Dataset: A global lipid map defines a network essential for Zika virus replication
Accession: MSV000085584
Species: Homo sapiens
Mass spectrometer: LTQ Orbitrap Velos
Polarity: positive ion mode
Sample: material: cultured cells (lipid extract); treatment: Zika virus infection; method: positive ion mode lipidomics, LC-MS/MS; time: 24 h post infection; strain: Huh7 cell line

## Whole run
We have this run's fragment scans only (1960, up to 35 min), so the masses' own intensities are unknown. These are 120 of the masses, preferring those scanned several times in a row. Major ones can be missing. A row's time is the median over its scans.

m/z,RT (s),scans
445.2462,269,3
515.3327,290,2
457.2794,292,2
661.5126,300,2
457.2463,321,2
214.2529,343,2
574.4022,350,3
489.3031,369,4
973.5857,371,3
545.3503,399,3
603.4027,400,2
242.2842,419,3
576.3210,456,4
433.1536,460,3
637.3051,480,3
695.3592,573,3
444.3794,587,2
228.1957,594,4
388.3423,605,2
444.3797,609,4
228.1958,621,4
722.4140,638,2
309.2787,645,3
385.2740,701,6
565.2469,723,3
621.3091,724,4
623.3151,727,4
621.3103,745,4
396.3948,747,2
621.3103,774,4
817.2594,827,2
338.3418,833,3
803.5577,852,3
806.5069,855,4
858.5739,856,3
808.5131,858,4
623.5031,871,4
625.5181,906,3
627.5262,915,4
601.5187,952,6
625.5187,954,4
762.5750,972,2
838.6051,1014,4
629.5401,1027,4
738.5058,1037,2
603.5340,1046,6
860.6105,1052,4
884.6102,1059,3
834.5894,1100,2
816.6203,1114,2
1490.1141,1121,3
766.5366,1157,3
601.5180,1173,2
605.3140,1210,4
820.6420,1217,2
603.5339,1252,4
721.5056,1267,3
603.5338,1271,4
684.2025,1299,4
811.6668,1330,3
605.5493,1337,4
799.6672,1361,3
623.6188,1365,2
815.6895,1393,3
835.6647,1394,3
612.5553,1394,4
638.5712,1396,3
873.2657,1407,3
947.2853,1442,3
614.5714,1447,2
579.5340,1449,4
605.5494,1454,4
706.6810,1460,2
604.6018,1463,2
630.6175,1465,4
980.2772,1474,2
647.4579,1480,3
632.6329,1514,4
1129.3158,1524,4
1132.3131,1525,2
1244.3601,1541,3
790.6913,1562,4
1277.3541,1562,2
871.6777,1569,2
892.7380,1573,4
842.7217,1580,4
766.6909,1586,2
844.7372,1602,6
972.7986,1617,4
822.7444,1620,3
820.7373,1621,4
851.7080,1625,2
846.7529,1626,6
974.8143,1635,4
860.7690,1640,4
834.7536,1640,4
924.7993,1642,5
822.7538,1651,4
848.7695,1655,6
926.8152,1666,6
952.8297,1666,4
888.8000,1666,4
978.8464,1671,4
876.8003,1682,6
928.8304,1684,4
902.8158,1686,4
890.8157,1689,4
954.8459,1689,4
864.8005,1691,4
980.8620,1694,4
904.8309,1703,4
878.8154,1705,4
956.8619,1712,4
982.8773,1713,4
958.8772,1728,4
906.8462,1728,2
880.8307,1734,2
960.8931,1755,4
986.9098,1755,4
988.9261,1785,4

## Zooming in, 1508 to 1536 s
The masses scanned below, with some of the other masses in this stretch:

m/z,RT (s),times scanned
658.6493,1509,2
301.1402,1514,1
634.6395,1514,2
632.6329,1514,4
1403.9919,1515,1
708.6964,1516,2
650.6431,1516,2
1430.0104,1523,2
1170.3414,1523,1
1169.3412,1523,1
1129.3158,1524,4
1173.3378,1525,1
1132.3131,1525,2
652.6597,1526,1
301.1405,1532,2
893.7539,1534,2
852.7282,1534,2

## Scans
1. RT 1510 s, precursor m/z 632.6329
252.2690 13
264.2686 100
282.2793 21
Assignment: Ion formula C42H82NO2+; adduct and structure open. Class: Sphingolipids.
Peak assignments: 282.2793 C18H36NO+ | 264.2686 C18H34N+ | 252.2690 C17H34N+

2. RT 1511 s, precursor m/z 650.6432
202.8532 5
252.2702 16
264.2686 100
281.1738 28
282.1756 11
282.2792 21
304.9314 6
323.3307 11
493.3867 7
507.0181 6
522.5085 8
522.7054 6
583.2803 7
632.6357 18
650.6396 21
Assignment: Lipid: Cer 18:1;O2/24:0 (C42H83NO3, [M+H]+).
Peak assignments: 650.6396 C42H84NO3+ precursor | 632.6357 C42H82NO2+ (loss of H2O) | 323.3307 C22H43O+ | 282.2792 C18H36NO+ | 264.2686 C18H34N+

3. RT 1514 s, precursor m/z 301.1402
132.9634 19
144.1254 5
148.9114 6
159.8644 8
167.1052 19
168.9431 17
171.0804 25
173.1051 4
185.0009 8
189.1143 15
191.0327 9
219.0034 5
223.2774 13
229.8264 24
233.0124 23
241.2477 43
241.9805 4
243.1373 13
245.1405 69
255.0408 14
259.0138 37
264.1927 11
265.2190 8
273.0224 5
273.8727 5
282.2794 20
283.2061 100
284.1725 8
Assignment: Tentative composition C16H22NaO4+. This scan alone may not settle the call.

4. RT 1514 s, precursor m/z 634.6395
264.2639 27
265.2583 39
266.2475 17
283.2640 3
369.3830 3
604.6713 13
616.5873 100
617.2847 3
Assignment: Tentative composition C42H82NO2+. What was isolated is the M+2 isotope of that ion.

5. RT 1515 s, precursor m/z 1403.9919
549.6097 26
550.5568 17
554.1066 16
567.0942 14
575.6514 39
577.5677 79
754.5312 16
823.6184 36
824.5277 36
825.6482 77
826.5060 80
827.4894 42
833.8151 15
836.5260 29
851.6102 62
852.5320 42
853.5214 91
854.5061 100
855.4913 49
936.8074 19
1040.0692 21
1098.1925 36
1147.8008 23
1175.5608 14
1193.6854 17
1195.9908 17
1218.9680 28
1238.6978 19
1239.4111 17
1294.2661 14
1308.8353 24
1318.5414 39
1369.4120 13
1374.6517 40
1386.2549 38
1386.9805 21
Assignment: Tentative composition C77H145O17P2+. This ion alone may not settle the call. Much of the strong signal is not assigned to this ion.

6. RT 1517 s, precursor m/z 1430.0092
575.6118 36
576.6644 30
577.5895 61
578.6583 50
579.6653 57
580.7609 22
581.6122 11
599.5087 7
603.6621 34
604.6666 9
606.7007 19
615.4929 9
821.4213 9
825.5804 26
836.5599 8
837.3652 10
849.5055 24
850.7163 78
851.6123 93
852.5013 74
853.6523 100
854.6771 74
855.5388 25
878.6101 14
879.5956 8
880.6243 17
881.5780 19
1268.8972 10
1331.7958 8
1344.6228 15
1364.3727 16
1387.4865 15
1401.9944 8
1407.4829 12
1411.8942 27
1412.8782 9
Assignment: Tentative composition C79H147O17P2+. This ion alone may not settle the call. Much of the strong signal is not assigned to this ion.

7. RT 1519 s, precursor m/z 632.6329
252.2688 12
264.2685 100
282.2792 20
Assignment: Appears at about the same time as scan 2, and together they fit one molecule, C42H83NO3, as [M+H]+ there and [M+H-H2O]+ here. Fragments are those of a ceramide. Mass fits Cer 18:1;O2/24:0, C42H83NO3, as [M+H-H2O]+.
Peak assignments: 282.2792 C18H36NO+ | 264.2685 C18H34N+ | 252.2688 C17H34N+

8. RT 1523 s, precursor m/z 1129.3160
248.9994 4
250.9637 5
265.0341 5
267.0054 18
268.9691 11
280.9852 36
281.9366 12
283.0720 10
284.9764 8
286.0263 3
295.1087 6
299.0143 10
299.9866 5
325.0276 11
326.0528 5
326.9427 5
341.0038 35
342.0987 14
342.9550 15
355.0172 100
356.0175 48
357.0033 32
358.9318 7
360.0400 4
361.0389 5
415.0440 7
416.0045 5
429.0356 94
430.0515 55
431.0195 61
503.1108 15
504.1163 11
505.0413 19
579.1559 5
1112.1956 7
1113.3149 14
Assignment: Reads as siloxane background ion. This scan alone may not settle the call.

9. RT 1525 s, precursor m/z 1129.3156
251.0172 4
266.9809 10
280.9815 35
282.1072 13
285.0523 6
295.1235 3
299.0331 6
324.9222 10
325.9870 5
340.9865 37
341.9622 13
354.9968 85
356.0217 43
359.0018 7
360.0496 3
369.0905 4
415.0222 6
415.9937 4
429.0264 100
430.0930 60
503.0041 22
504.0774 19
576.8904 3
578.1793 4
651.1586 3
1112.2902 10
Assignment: Reads as siloxane background ion. This scan alone may not settle the call.

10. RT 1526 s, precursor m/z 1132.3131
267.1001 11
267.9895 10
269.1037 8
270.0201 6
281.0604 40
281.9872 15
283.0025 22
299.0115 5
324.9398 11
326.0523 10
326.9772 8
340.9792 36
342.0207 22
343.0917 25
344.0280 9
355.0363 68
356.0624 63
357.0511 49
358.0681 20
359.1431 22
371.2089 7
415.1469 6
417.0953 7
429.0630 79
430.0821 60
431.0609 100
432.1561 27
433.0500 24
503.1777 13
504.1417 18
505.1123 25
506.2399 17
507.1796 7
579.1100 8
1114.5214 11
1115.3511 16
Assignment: Reads as siloxane background ion. This scan alone may not settle the call.

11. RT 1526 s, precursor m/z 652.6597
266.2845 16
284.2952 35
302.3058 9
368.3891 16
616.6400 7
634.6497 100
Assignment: [M+H]+ of Cer 42:0;O2, C42H85NO3; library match, given at the level the spectrum supports. Compound class: ceramide.
Peak assignments: 634.6497 C42H84NO2+ (loss of H2O) | 616.6400 C42H82NO+ (loss of 2 H2O) | 368.3891 C24H50NO+ | 302.3058 C18H40NO2+ | 284.2952 C18H38NO+ | 266.2845 C18H36N+

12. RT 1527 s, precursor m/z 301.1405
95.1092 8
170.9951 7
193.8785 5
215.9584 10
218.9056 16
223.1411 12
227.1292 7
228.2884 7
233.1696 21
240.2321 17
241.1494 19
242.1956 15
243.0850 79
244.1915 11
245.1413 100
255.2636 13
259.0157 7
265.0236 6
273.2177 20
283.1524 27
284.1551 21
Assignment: Tentative composition C16H22NaO4+. This scan alone may not settle the call.

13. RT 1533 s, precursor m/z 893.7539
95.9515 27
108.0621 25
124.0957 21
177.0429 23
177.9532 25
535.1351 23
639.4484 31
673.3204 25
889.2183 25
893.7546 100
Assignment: Ion formula C53H101N2O8+; adduct and structure open. This ion alone may not settle the call.

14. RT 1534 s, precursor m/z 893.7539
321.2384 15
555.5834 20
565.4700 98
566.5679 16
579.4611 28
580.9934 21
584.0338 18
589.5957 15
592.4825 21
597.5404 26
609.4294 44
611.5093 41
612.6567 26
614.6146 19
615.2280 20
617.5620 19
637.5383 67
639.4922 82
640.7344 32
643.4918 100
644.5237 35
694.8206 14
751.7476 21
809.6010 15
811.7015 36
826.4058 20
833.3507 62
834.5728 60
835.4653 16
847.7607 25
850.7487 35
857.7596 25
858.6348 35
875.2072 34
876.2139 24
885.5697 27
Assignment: Ion formula C53H101N2O8+; adduct and structure open. This ion alone may not settle the call.
Peak assignments: 850.7487 C52H100NO7+ (loss of HNCO) | 811.7015 C49H95O8+ (loss of C4H6N2) | 751.7476 C51H95N2O+ | 643.4918 C35H67N2O8+ | 639.4922 C36H67N2O7+ | 617.5620 C39H73N2O3+ | 592.4825 C35H64N2O5+• | 579.4611 C35H63O6+ | 566.5679 C40H72N+ | 555.5834 C35H75N2O2+ | 321.2384 C15H33N2O5+

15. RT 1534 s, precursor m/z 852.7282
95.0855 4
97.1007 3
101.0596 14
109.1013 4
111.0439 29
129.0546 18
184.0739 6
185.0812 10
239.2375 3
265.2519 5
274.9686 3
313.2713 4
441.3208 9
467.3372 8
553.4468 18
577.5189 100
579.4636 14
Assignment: Tentative composition C51H98NO8+.
Peak assignments: 579.4636 C35H63O6+ | 577.5189 C37H69O4+ | 553.4468 C33H61O6+ | 467.3372 C27H47O6+ | 441.3208 C25H45O6+ | 265.2519 C18H33O+ | 185.0812 C9H13O4+ | 129.0546 C6H9O3+ | 111.0439 C6H7O2+ | 101.0596 C5H9O2+ | 95.0855 C7H11+

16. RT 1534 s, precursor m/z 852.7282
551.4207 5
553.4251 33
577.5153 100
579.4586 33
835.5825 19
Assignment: Ion formula C51H98NO8+; adduct and structure open. This scan alone may not settle the call.

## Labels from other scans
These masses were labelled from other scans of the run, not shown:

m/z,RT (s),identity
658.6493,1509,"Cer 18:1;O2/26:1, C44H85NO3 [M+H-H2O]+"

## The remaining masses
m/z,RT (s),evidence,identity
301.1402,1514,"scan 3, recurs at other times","tentatively C16H22NaO4+ (perhaps background, or a peak's tail)"
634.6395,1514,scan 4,perhaps an isotope peak of C42H82NO2+
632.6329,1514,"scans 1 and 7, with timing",probably [M+H-H2O]+ of the molecule that gives 650.6431 (Cer 18:1;O2/24:0)
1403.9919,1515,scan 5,tentatively C77H145O17P2+ (the spectrum may be mixed)
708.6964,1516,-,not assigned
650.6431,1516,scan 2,"Cer 18:1;O2/24:0, C42H83NO3 [M+H]+"
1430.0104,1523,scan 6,tentatively C79H147O17P2+ (the spectrum may be mixed)
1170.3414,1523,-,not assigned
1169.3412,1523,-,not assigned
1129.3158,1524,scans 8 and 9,probably a siloxane background ion
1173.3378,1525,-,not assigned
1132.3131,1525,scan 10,probably a siloxane background ion
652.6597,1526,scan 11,"putatively Cer 42:0;O2, C42H85NO3 [M+H]+"
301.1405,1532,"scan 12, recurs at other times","tentatively C16H22NaO4+ (perhaps background, or a peak's tail)"
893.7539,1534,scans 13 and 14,probably C53H101N2O8+
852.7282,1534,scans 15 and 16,tentatively C51H98NO8+

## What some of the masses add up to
- At 1516 s, 2 masses probably come from one molecule, Cer 18:1;O2/24:0 (C42H83NO3): 650.6431 [M+H]+ and 632.6329 [M+H-H2O]+.